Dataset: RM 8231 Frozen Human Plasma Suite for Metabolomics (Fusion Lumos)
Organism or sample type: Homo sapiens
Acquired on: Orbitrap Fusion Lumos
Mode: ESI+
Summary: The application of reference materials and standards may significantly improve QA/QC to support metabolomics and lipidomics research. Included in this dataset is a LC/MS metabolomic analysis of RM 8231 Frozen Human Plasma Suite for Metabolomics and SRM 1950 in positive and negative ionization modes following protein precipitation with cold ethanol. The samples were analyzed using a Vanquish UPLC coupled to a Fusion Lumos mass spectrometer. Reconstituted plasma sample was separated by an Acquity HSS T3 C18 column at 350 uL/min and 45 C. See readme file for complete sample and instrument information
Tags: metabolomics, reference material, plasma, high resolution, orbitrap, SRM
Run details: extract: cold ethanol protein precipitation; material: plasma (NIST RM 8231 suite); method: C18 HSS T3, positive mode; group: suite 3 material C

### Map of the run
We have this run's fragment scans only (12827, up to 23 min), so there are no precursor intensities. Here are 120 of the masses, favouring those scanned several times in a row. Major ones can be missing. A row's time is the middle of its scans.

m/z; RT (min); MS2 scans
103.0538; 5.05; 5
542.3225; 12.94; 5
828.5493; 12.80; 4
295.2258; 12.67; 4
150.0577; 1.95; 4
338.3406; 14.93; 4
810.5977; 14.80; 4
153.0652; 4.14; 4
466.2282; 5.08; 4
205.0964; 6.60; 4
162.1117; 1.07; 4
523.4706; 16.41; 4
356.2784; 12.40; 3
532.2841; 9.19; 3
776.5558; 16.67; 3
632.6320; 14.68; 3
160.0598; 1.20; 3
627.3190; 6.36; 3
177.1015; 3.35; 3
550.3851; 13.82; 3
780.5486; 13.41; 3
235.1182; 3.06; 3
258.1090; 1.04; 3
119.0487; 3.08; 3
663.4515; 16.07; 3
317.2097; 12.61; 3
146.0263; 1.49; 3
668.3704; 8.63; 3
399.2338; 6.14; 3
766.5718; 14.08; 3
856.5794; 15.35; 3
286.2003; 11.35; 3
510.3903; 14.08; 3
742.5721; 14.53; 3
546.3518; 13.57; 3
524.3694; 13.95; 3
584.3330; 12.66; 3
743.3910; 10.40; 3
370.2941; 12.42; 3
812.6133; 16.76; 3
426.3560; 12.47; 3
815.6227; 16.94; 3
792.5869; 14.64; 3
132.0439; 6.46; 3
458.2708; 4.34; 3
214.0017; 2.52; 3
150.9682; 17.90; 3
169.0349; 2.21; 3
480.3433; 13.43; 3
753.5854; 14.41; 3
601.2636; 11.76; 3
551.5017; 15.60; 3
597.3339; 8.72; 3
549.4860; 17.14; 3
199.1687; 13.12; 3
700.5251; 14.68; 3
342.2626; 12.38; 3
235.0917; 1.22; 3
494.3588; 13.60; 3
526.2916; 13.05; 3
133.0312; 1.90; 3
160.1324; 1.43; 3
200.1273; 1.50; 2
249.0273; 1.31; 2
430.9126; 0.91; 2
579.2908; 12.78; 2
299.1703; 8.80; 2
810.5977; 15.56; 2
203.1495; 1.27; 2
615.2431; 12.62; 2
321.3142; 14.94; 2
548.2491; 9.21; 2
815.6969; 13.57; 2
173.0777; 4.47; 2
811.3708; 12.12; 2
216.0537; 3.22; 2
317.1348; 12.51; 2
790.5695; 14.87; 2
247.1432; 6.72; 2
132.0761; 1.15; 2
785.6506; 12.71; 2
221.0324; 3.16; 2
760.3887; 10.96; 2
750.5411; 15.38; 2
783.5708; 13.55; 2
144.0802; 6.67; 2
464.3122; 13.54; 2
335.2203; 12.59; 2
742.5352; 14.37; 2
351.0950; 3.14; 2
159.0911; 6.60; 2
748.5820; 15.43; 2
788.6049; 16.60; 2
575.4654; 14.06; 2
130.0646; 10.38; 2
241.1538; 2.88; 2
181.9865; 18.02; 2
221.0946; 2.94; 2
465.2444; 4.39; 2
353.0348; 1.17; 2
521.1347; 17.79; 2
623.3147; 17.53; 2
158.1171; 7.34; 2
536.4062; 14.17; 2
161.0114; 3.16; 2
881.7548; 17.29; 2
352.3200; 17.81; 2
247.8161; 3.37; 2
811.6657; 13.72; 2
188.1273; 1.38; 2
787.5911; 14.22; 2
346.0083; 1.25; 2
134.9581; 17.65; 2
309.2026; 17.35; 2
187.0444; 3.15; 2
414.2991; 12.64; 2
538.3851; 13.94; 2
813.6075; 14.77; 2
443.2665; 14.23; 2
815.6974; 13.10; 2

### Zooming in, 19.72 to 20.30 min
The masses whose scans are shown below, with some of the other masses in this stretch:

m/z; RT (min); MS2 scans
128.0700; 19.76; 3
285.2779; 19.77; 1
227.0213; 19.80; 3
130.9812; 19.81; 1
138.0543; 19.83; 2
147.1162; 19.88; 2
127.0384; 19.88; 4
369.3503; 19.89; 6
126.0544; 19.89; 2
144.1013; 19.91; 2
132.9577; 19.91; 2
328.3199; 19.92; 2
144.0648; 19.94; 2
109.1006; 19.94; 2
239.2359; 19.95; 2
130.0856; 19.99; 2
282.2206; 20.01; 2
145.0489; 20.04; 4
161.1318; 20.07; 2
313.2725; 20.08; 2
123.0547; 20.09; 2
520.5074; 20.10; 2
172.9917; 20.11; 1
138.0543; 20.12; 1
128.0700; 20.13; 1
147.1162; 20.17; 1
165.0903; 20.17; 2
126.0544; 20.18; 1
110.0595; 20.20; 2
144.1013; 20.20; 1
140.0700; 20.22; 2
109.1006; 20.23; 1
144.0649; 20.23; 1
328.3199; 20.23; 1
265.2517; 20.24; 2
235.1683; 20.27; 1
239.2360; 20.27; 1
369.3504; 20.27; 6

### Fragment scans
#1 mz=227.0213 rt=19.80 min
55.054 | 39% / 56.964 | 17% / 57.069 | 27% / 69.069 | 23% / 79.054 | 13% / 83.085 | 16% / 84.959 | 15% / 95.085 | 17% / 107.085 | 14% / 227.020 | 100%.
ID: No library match. Candidate ion formulas, none certain: C6H11O7S+ 0.19. Fragments with one fitting formula: 79.054 C6H7+, 69.069 C5H9+, 57.069 C4H9+, 55.054 C4H7+.

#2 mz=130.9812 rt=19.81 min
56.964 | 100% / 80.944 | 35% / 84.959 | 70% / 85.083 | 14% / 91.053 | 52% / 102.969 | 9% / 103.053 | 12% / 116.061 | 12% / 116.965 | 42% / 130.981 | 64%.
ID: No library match. Formula: undetermined.

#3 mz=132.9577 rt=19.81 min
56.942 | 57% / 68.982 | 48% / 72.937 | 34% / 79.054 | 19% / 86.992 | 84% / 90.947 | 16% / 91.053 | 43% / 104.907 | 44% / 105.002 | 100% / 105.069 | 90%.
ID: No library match. Formula: undetermined. Precursor loses C2H2O to 90.947, C2H4O2 to 72.937.

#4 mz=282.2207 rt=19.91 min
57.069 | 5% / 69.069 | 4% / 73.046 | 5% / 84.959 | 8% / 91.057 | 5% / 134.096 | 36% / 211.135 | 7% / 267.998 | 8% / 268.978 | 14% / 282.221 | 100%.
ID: Composition C20H28N+; not identified further. Estimated probability 0.98. Class: Benzene and substituted derivatives.
Chance of each structure for C20H27N [M+H]+:
  N-phenyl-4-(2,4,4-trimethylpentan-2-yl)aniline, CC(C)(C)CC(C)(C)c1ccc(Nc2ccccc2)cc1 (11%)
  DBDPA, CC(C)(C)c1ccc(Nc2ccc(C(C)(C)C)cc2)cc1 (4%)
  something else (85%)
Fragment ions:
  282.221: precursor
  211.135: C15H17N+•
  134.096: C9H12N+
  69.069: C5H9+
  57.069: C4H9+

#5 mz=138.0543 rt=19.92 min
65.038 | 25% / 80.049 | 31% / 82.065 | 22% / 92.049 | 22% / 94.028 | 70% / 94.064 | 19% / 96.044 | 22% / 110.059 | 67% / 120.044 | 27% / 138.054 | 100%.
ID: Composition C7H8NO2+; not identified further. Estimated probability 1.00.
Fragment ions:
  138.054: precursor
  120.044: C7H6NO+ (H2O lost)
  110.059: C6H8NO+ (CO lost)
  96.044: C5H6NO+ (C2H2O lost)
  94.064: C6H8N+ (CO2 lost)
  94.028: C5H4NO+ (C2H4O lost)
  92.049: C6H6N+ (CH2O2 lost)
  82.065: C5H8N+ (C2O2 lost)
  80.049: C5H6N+ (C2H2O2 lost)
  65.038: C5H5+ (C2H3NO2 lost)

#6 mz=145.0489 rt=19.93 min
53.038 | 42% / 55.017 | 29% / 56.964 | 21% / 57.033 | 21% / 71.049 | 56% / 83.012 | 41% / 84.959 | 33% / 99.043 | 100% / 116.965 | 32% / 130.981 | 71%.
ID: Composition C6H9O4+; not identified further. Estimated probability 1.00.
Fragment ions:
  99.043: C5H7O2+ (CH2O2 lost)
  83.012: C4H3O2+ (C2H6O2 lost)
  71.049: C4H7O+ (C2H2O3 lost)
  57.033: C3H5O+ (C3H4O3 lost)
  55.017: C3H3O+ (C3H6O3 lost)
  53.038: C4H5+ (C2H4O4 lost)

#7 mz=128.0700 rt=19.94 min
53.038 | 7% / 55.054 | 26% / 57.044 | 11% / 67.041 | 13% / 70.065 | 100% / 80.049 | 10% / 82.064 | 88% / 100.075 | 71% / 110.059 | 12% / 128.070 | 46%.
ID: Composition C6H10NO2+; not identified further. Estimated probability 0.99.
Fragment ions:
  128.070: precursor
  110.059: C6H8NO+ (H2O lost)
  100.075: C5H10NO+ (CO lost)
  82.064: C5H8N+ (CH2O2 lost)
  80.049: C5H6N+ (CH4O2 lost)
  70.065: C4H8N+ (C2H2O2 lost)
  55.054: C4H7+ (C2H3NO2 lost)
  53.038: C4H5+ (C2H5NO2 lost)

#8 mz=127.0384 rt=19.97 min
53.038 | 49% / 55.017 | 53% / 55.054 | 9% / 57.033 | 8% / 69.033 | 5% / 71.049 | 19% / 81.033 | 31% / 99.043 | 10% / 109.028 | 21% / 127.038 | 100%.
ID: Composition C6H7O3+; not identified further. Estimated probability 0.99.
Fragment ions:
  127.038: precursor
  109.028: C6H5O2+ (H2O lost)
  99.043: C5H7O2+ (CO lost)
  81.033: C5H5O+ (CH2O2 lost)
  71.049: C4H7O+ (C2O2 lost)
  69.033: C4H5O+ (C2H2O2 lost)
  57.033: C3H5O+ (C3H2O2 lost)
  55.054: C4H7+ (C2O3 lost)
  55.017: C3H3O+ (C3H4O2 lost)
  53.038: C4H5+ (C2H2O3 lost)

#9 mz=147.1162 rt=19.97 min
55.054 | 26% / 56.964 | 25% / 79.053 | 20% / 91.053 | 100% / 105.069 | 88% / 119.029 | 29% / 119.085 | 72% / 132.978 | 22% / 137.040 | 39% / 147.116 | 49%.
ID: Composition C11H15+; not identified further. May be an in-source fragment. Estimated probability 0.99.
Fragment ions:
  147.116: precursor
  119.085: C9H11+ (C2H4 lost)
  105.069: C8H9+ (C3H6 lost)
  91.053: C7H7+ (C4H8 lost)
  79.053: C6H7+ (C5H8 lost)
  55.054: C4H7+ (C7H8 lost)

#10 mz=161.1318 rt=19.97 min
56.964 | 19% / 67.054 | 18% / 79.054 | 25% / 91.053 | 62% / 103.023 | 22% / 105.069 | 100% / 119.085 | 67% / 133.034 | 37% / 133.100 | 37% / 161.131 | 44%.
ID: Composition C12H17+; not identified further. Estimated probability 0.97.
Fragment ions:
  161.131: precursor
  133.100: C10H13+ (C2H4 lost)
  119.085: C9H11+ (C3H6 lost)
  105.069: C8H9+ (C4H8 lost)
  91.053: C7H7+ (C5H10 lost)
  79.054: C6H7+ (C6H10 lost)
  67.054: C5H7+ (C7H10 lost)

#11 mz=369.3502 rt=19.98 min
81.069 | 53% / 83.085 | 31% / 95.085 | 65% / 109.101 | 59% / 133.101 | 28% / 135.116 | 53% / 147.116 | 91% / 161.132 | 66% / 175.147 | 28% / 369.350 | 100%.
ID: Composition C27H45+; not identified further. Estimated probability 1.00. Class: Steroids and steroid derivatives.
Fragment ions:
  369.350: precursor
  175.147: C13H19+
  161.132: C12H17+
  147.116: C11H15+
  135.116: C10H15+
  133.101: C10H13+
  109.101: C8H13+
  95.085: C7H11+
  83.085: C6H11+
  81.069: C6H9+

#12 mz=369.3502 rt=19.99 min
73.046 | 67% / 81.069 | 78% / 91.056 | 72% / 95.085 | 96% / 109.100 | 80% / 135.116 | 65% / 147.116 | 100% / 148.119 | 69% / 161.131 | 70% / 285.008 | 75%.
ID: Composition C27H45+; not identified further. Estimated probability 0.99.
Fragment ions:
  161.131: C12H17+
  147.116: C11H15+
  135.116: C10H15+
  109.100: C8H13+
  95.085: C7H11+
  81.069: C6H9+

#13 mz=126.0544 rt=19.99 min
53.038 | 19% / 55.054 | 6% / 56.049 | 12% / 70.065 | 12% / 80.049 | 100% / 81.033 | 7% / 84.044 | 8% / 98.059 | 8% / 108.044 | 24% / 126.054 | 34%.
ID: C6H8NO2+; most likely C6H7NO2 as [M+H]+. No structure assigned. Estimated probability 0.77.
Chance of each structure for C6H7NO2 [M+H]+:
  4-Aminocatechol, Nc1ccc(O)c(O)c1 (8%)
  4-iminocyclohexa-1,5-diene-1,3-diol, N=C1C=CC(O)=CC1O (4%)
  3-aminobenzene-1,2-diol, Nc1cccc(O)c1O (3%)
  something else (85%)
Fragment ions:
  126.054: precursor
  108.044: C6H6NO+ (H2O lost)
  98.059: C5H8NO+ (CO lost)
  84.044: C4H6NO+ (C2H2O lost)
  81.033: C5H5O+ (CH3NO lost)
  80.049: C5H6N+ (CH2O2 lost)
  70.065: C4H8N+ (C2O2 lost)
  56.049: C3H6N+ (C3H2O2 lost)
  55.054: C4H7+ (C2HNO2 lost)
  53.038: C4H5+ (C2H3NO2 lost)

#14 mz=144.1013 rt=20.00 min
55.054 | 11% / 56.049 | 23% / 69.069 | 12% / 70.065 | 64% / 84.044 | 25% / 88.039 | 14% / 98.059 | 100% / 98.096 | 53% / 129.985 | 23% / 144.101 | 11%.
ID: Composition C7H14NO2+; not identified further. May be an in-source fragment. Estimated probability 0.99.
Fragment ions:
  144.101: precursor
  98.096: C6H12N+ (CH2O2 lost)
  98.059: C5H8NO+ (C2H6O lost)
  88.039: C3H6NO2+ (C4H8 lost)
  84.044: C4H6NO+ (C3H8O lost)
  70.065: C4H8N+ (C3H6O2 lost)
  69.069: C5H9+ (C2H5NO2 lost)
  56.049: C3H6N+ (C4H8O2 lost)
  55.054: C4H7+ (C3H7NO2 lost)

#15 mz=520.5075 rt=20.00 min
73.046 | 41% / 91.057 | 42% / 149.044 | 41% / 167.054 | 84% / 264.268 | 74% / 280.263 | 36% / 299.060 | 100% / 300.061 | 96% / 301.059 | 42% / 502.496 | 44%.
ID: The fragments point to ceramide: Cer 18:1;O2/16:0, C34H67NO3, [M+H-H2O]+. Double-bond positions are not determined.
Fragment ions:
  502.496: C34H64NO+ (H2O lost)
  264.268: C18H34N+

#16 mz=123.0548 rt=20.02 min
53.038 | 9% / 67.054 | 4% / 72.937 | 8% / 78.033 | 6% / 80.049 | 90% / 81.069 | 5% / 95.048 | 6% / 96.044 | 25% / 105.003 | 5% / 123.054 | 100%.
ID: Nicotinamide, C6H6N2O, [M+H]+, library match (level 2). SMILES NC(=O)c1cccnc1 The isomer Isonicotinamide (NC(=O)c1ccncc1) fits about as well.
Fragment ions:
  123.054: precursor
  96.044: C5H6NO+ (HCN lost)
  80.049: C5H6N+ (HNCO lost)
  78.033: C5H4N+ (CH3NO lost)
  53.038: C4H5+ (C2H2N2O lost)

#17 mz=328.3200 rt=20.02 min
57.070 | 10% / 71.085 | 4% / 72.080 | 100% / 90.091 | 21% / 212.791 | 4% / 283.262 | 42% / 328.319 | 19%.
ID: C20H42NO2+; most likely C20H41NO2 as [M+H]+. No structure assigned. Estimated probability 0.97. Class: Fatty Acyls.
Chance of each structure for C20H41NO2 [M+H]+:
  2-(dimethylamino)ethyl hexadecanoate, CCCCCCCCCCCCCCCC(=O)OCCN(C)C (16%)
  1-(dimethylamino)ethyl hexadecanoate, CCCCCCCCCCCCCCCC(=O)OC(C)N(C)C (9%)
  something else (75%)
Fragment ions:
  328.319: precursor
  90.091: C4H12NO+
  72.080: C4H10N+
  57.070: C4H9+

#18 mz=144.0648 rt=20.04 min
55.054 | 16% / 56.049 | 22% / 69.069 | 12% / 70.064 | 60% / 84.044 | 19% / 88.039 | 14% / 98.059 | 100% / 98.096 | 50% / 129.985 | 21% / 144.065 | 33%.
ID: Composition C6H10NO3+; not identified further. Estimated probability 0.95.
Fragment ions:
  144.065: precursor
  98.059: C5H8NO+ (CH2O2 lost)
  88.039: C3H6NO2+ (C3H4O lost)
  84.044: C4H6NO+ (C2H4O2 lost)
  70.064: C4H8N+ (C2H2O3 lost)
  69.069: C5H9+ (CHNO3 lost)
  56.049: C3H6N+ (C3H4O3 lost)
  55.054: C4H7+ (C2H3NO3 lost)

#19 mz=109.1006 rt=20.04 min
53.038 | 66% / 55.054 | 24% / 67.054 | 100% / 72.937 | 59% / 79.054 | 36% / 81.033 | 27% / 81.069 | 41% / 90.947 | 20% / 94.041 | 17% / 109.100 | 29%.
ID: Composition C8H13+; not identified further. May be an in-source fragment. Estimated probability 0.99.
Fragment ions:
  109.100: precursor
  81.069: C6H9+ (C2H4 lost)
  79.054: C6H7+ (C2H6 lost)
  67.054: C5H7+ (C3H6 lost)
  55.054: C4H7+ (C4H6 lost)
  53.038: C4H5+ (C4H8 lost)

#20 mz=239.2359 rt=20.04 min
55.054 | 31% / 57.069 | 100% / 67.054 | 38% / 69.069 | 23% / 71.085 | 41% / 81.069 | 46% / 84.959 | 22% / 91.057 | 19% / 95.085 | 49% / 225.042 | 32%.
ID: Composition C16H31O+; not identified further. Estimated probability 1.00.
Fragment ions:
  95.085: C7H11+
  81.069: C6H9+
  71.085: C5H11+
  69.069: C5H9+
  67.054: C5H7+
  57.069: C4H9+
  55.054: C4H7+

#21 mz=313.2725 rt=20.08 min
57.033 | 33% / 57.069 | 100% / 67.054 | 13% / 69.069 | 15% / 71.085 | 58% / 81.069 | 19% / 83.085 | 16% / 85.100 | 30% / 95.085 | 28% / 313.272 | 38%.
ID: Composition C19H37O3+; not identified further. Estimated probability 1.00.
Fragment ions:
  313.272: precursor
  95.085: C7H11+
  85.100: C6H13+
  83.085: C6H11+
  81.069: C6H9+
  71.085: C5H11+
  69.069: C5H9+
  67.054: C5H7+
  57.069: C4H9+
  57.033: C3H5O+

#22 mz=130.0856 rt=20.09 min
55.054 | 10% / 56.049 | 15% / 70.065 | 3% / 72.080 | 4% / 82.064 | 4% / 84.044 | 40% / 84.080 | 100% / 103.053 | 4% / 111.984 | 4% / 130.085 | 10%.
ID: Composition C6H12NO2+; not identified further. Estimated probability 1.00.
Fragment ions:
  130.085: precursor
  84.080: C5H10N+ (CH2O2 lost)
  84.044: C4H6NO+ (C2H6O lost)
  82.064: C5H8N+ (CH4O2 lost)
  56.049: C3H6N+ (C3H6O2 lost)
  55.054: C4H7+ (C2H5NO2 lost)

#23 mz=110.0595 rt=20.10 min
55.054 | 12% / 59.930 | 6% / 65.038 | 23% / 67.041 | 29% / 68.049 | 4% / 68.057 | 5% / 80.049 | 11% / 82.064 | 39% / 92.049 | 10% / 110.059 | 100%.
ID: Composition C6H8NO+; not identified further. May be an in-source fragment. Estimated probability 1.00.
Fragment ions:
  110.059: precursor
  92.049: C6H6N+ (H2O lost)
  82.064: C5H8N+ (CO lost)
  80.049: C5H6N+ (CH2O lost)
  68.049: C4H6N+ (C2H2O lost)
  65.038: C5H5+ (CH3NO lost)
  55.054: C4H7+ (C2HNO lost)

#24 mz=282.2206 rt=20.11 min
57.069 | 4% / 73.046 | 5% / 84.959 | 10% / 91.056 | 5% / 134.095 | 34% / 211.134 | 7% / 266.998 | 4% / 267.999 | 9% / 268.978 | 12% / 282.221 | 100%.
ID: Composition C20H28N+; not identified further. Estimated probability 0.98.
Chance of each structure for C20H27N [M+H]+:
  N-phenyl-4-(2,4,4-trimethylpentan-2-yl)aniline, CC(C)(C)CC(C)(C)c1ccc(Nc2ccccc2)cc1 (11%)
  DBDPA, CC(C)(C)c1ccc(Nc2ccc(C(C)(C)C)cc2)cc1 (4%)
  something else (85%)
Fragment ions:
  282.221: precursor
  211.134: C15H17N+•
  134.095: C9H12N+
  57.069: C4H9+

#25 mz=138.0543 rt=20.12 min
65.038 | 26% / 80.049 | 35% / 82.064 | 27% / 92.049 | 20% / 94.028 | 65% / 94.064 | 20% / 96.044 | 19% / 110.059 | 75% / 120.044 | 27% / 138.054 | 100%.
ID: Composition C7H8NO2+; not identified further. Estimated probability 1.00.
Fragment ions:
  138.054: precursor
  120.044: C7H6NO+ (H2O lost)
  110.059: C6H8NO+ (CO lost)
  96.044: C5H6NO+ (C2H2O lost)
  94.064: C6H8N+ (CO2 lost)
  94.028: C5H4NO+ (C2H4O lost)
  92.049: C6H6N+ (CH2O2 lost)
  82.064: C5H8N+ (C2O2 lost)
  80.049: C5H6N+ (C2H2O2 lost)
  65.038: C5H5+ (C2H3NO2 lost)

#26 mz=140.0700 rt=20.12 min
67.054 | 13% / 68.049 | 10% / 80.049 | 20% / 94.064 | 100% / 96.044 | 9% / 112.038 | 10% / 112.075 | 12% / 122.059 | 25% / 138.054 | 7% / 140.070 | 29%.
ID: Composition C7H10NO2+; not identified further. Estimated probability 1.00.
Chance of each structure:
  deferiprone, Cc1c(O)c(=O)ccn1C as [M+H]+ (7%)
  5-(hydroxymethyl)-1-methylpyrrole-2-carbaldehyde, Cn1c(C=O)ccc1CO as [M+H]+ (6%)
  1,4-dimethylpyridin-1-ium-2,3-diol, Cc1cc[n+](C)c(O)c1O as [M+H]+ (3%)
  something else (84%)
Fragment ions:
  140.070: precursor
  122.059: C7H8NO+ (H2O lost)
  112.075: C6H10NO+ (CO lost)
  112.038: C5H6NO2+ (C2H4 lost)
  96.044: C5H6NO+ (C2H4O lost)
  94.064: C6H8N+ (CH2O2 lost)
  80.049: C5H6N+ (C2H4O2 lost)
  68.049: C4H6N+ (C3H4O2 lost)
  67.054: C5H7+ (C2H3NO2 lost)

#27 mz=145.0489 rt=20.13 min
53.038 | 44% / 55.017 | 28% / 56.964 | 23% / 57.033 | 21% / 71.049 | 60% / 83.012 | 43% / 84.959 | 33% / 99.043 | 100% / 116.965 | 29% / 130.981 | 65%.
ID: Composition C6H9O4+; not identified further. Estimated probability 1.00.
Fragment ions:
  99.043: C5H7O2+ (CH2O2 lost)
  83.012: C4H3O2+ (C2H6O2 lost)
  71.049: C4H7O+ (C2H2O3 lost)
  57.033: C3H5O+ (C3H4O3 lost)
  55.017: C3H3O+ (C3H6O3 lost)
  53.038: C4H5+ (C2H4O4 lost)

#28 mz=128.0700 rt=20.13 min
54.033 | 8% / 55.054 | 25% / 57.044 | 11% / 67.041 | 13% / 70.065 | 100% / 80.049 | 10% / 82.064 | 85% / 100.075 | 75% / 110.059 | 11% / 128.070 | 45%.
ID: Composition C6H10NO2+; not identified further. Estimated probability 0.99.
Fragment ions:
  128.070: precursor
  110.059: C6H8NO+ (H2O lost)
  100.075: C5H10NO+ (CO lost)
  82.064: C5H8N+ (CH2O2 lost)
  80.049: C5H6N+ (CH4O2 lost)
  70.065: C4H8N+ (C2H2O2 lost)
  55.054: C4H7+ (C2H3NO2 lost)
  54.033: C3H4N+ (C3H6O2 lost)

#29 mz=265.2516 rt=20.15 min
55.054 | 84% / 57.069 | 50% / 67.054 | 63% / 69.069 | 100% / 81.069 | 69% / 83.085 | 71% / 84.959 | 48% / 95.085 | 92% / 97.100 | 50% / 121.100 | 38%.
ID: Composition C18H33O+; not identified further. Estimated probability 1.00.
Fragment ions:
  121.100: C9H13+
  97.100: C7H13+
  95.085: C7H11+
  83.085: C6H11+
  81.069: C6H9+
  69.069: C5H9+
  67.054: C5H7+
  57.069: C4H9+
  55.054: C4H7+

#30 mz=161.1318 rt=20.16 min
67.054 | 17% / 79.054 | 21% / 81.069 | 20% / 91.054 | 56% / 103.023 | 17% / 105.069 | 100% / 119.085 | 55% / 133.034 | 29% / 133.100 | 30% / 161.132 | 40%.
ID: Composition C12H17+; not identified further. Estimated probability 0.99.
Chance of each structure for C12H18O [M+H-H2O]+:
  1-ethenyl-2-methyl-5-prop-1-en-2-ylcyclohex-2-en-1-ol, C=CC1(O)CC(C(=C)C)CC=C1C (19%)
  something else (81%)
Fragment ions:
  161.132: precursor
  133.100: C10H13+ (C2H4 lost)
  119.085: C9H11+ (C3H6 lost)
  105.069: C8H9+ (C4H8 lost)
  91.054: C7H7+ (C5H10 lost)
  81.069: C6H9+ (C6H8 lost)
  79.054: C6H7+ (C6H10 lost)
  67.054: C5H7+ (C7H10 lost)

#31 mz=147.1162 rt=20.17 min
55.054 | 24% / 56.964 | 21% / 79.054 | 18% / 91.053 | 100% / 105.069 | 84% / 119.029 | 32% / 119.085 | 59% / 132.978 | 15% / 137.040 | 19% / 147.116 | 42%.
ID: Composition C11H15+; not identified further. May be an in-source fragment. Estimated probability 0.99.
Fragment ions:
  147.116: precursor
  119.085: C9H11+ (C2H4 lost)
  105.069: C8H9+ (C3H6 lost)
  91.053: C7H7+ (C4H8 lost)
  79.054: C6H7+ (C5H8 lost)
  55.054: C4H7+ (C7H8 lost)

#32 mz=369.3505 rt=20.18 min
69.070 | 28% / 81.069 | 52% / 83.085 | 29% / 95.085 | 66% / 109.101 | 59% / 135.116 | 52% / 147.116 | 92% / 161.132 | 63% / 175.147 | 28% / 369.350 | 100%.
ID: Composition C27H45+; not identified further. Estimated probability 1.00.
Fragment ions:
  369.350: precursor
  175.147: C13H19+
  161.132: C12H17+
  147.116: C11H15+
  135.116: C10H15+
  109.101: C8H13+
  95.085: C7H11+
  83.085: C6H11+
  81.069: C6H9+
  69.070: C5H9+

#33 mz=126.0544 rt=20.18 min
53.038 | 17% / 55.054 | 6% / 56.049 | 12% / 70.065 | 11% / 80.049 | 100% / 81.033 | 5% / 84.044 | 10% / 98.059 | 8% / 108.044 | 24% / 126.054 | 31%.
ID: C6H8NO2+; most likely C6H7NO2 as [M+H]+. No structure assigned. Estimated probability 0.77.
Chance of each structure for C6H7NO2 [M+H]+:
  4-Aminocatechol, Nc1ccc(O)c(O)c1 (8%)
  4-iminocyclohexa-1,5-diene-1,3-diol, N=C1C=CC(O)=CC1O (4%)
  3-aminobenzene-1,2-diol, Nc1cccc(O)c1O (3%)
  something else (85%)
Fragment ions:
  126.054: precursor
  108.044: C6H6NO+ (H2O lost)
  98.059: C5H8NO+ (CO lost)
  84.044: C4H6NO+ (C2H2O lost)
  81.033: C5H5O+ (CH3NO lost)
  80.049: C5H6N+ (CH2O2 lost)
  70.065: C4H8N+ (C2O2 lost)
  56.049: C3H6N+ (C3H2O2 lost)
  55.054: C4H7+ (C2HNO2 lost)
  53.038: C4H5+ (C2H3NO2 lost)

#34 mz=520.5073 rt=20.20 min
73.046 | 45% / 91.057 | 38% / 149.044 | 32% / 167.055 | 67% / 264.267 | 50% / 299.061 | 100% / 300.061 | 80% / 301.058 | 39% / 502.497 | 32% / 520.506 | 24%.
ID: Fragments are those of a ceramide. Mass fits Cer 18:1;O2/16:0, C34H67NO3, as [M+H-H2O]+. Double-bond positions are not determined.
Fragment ions:
  520.506: precursor
  264.267: C18H34N+

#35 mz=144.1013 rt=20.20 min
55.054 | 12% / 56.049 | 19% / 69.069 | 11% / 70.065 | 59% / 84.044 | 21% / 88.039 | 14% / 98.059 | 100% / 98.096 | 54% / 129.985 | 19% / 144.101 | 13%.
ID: Composition C7H14NO2+; not identified further. May be an in-source fragment. Estimated probability 0.99.
Fragment ions:
  144.101: precursor
  98.096: C6H12N+ (CH2O2 lost)
  98.059: C5H8NO+ (C2H6O lost)
  88.039: C3H6NO2+ (C4H8 lost)
  84.044: C4H6NO+ (C3H8O lost)
  70.065: C4H8N+ (C3H6O2 lost)
  69.069: C5H9+ (C2H5NO2 lost)
  56.049: C3H6N+ (C4H8O2 lost)
  55.054: C4H7+ (C3H7NO2 lost)

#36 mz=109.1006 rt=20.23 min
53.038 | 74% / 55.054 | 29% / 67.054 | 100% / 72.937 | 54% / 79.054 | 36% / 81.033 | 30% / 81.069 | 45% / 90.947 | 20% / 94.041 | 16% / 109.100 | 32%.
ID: Composition C8H13+; not identified further. May be an in-source fragment. Estimated probability 0.99.
Fragment ions:
  109.100: precursor
  81.069: C6H9+ (C2H4 lost)
  79.054: C6H7+ (C2H6 lost)
  67.054: C5H7+ (C3H6 lost)
  55.054: C4H7+ (C4H6 lost)
  53.038: C4H5+ (C4H8 lost)

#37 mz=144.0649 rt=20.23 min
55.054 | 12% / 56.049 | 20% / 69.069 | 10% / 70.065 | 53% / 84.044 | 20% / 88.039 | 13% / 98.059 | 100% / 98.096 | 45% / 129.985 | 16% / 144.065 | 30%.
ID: Composition C6H10NO3+; not identified further. Estimated probability 0.95.
Fragment ions:
  144.065: precursor
  98.059: C5H8NO+ (CH2O2 lost)
  88.039: C3H6NO2+ (C3H4O lost)
  84.044: C4H6NO+ (C2H4O2 lost)
  70.065: C4H8N+ (C2H2O3 lost)
  69.069: C5H9+ (CHNO3 lost)
  56.049: C3H6N+ (C3H4O3 lost)
  55.054: C4H7+ (C2H3NO3 lost)

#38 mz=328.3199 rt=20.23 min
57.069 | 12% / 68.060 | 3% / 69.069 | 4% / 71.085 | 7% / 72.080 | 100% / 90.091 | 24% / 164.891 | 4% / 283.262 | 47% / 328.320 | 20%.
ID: C20H42NO2+; most likely C20H41NO2 as [M+H]+. No structure assigned. Estimated probability 0.96.
Chance of each structure for C20H41NO2 [M+H]+:
  2-(dimethylamino)ethyl hexadecanoate, CCCCCCCCCCCCCCCC(=O)OCCN(C)C (16%)
  1-(dimethylamino)ethyl hexadecanoate, CCCCCCCCCCCCCCCC(=O)OC(C)N(C)C (9%)
  something else (75%)
Fragment ions:
  328.320: precursor
  283.262: C18H35O2+ (C2H7N lost)
  90.091: C4H12NO+
  72.080: C4H10N+
  71.085: C5H11+
  69.069: C5H9+
  57.069: C4H9+

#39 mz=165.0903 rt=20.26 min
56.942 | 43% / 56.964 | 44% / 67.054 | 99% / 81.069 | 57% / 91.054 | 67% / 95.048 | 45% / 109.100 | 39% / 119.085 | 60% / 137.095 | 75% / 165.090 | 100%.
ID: Composition C10H13O2+; not identified further. Estimated probability 1.00.
Chance of each structure:
  CC1=C2CCC(C)C=C2OC1=O as [M+H]+ (19%)
  2-(3-oxo-2-propylcyclopenten-1-yl)acetic acid, CCCC1=C(CC(=O)O)CCC1=O as [M+H-H2O]+ (4%)
  something else (77%)
Fragment ions:
  165.090: precursor
  137.095: C9H13O+ (CO lost)
  119.085: C9H11+ (CH2O2 lost)
  109.100: C8H13+ (C2O2 lost)
  95.048: C6H7O+ (C4H6O lost)
  91.054: C7H7+ (C3H6O2 lost)
  81.069: C6H9+ (C4H4O2 lost)
  67.054: C5H7+ (C5H6O2 lost)

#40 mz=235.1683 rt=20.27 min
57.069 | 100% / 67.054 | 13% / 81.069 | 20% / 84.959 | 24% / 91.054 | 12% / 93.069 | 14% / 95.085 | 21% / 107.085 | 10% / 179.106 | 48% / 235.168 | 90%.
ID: Composition C15H23O2+; not identified further. Estimated probability 1.00.
Fragment ions:
  235.168: precursor
  179.106: C11H15O2+ (C4H8 lost)
  107.085: C8H11+
  95.085: C7H11+
  93.069: C7H9+
  91.054: C7H7+
  81.069: C6H9+
  67.054: C5H7+
  57.069: C4H9+

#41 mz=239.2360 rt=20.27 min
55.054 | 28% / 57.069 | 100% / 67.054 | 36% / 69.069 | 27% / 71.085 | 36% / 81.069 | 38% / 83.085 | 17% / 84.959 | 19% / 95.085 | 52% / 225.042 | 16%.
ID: Composition C16H31O+; not identified further. Estimated probability 1.00.
Fragment ions:
  95.085: C7H11+
  83.085: C6H11+
  81.069: C6H9+
  71.085: C5H11+
  69.069: C5H9+
  67.054: C5H7+
  57.069: C4H9+
  55.054: C4H7+

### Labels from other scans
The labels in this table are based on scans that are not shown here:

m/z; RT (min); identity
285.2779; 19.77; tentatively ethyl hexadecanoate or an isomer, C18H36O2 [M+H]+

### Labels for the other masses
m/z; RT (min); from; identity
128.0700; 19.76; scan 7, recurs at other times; C6H10NO2+ (perhaps background, or a peak's tail)
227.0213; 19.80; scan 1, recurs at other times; unassigned (perhaps background, or a peak's tail)
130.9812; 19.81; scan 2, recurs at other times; unassigned (perhaps background, or a peak's tail)
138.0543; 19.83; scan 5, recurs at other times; C7H8NO2+ (perhaps background, or a peak's tail)
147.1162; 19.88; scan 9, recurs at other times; C11H15+ (perhaps background, or a peak's tail)
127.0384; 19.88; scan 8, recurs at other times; C6H7O3+ (perhaps background, or a peak's tail)
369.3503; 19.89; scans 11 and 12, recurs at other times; C27H45+ (perhaps background, or a peak's tail)
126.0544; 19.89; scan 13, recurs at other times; probably C6H7NO2 [M+H]+ (perhaps background, or a peak's tail)
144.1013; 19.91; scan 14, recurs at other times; C7H14NO2+ (perhaps background, or a peak's tail)
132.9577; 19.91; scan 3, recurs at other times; unassigned (perhaps background, or a peak's tail)
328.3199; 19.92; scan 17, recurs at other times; probably C20H41NO2 [M+H]+ (perhaps background, or a peak's tail)
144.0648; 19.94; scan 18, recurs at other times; C6H10NO3+ (perhaps background, or a peak's tail)
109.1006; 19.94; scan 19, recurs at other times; C8H13+ (perhaps background, or a peak's tail)
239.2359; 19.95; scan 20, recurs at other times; C16H31O+ (perhaps background, or a peak's tail)
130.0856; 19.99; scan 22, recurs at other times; C6H12NO2+ (perhaps background, or a peak's tail)
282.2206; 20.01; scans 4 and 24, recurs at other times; C20H28N+ (perhaps background, or a peak's tail)
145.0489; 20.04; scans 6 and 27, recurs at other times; C6H9O4+ (perhaps background, or a peak's tail)
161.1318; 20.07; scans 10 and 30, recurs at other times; C12H17+ (perhaps background, or a peak's tail)
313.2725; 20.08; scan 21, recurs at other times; C19H37O3+ (perhaps background, or a peak's tail)
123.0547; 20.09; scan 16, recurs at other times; putatively Nicotinamide or an isomer, C6H6N2O [M+H]+ (perhaps background, or a peak's tail)
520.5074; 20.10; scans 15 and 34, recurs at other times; Cer 18:1;O2/16:0, C34H67NO3 [M+H-H2O]+ (perhaps background, or a peak's tail)
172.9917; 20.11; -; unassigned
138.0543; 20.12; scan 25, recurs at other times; C7H8NO2+ (perhaps background, or a peak's tail)
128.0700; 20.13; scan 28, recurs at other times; C6H10NO2+ (perhaps background, or a peak's tail)
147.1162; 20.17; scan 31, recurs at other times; C11H15+ (perhaps background, or a peak's tail)
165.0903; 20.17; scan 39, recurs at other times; C10H13O2+ (perhaps background, or a peak's tail)
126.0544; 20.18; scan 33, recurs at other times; probably C6H7NO2 [M+H]+ (perhaps background, or a peak's tail)
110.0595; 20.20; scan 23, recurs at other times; C6H8NO+ (perhaps background, or a peak's tail)
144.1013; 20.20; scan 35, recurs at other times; C7H14NO2+ (perhaps background, or a peak's tail)
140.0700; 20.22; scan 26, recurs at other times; C7H10NO2+ (perhaps background, or a peak's tail)
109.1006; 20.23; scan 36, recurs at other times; C8H13+ (perhaps background, or a peak's tail)
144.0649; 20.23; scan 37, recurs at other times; C6H10NO3+ (perhaps background, or a peak's tail)
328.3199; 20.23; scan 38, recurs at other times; probably C20H41NO2 [M+H]+ (perhaps background, or a peak's tail)
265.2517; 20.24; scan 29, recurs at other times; C18H33O+ (perhaps background, or a peak's tail)
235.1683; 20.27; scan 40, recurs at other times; C15H23O2+ (perhaps background, or a peak's tail)
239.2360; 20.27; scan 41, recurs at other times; C16H31O+ (perhaps background, or a peak's tail)
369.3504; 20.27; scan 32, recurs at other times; C27H45+ (perhaps background, or a peak's tail)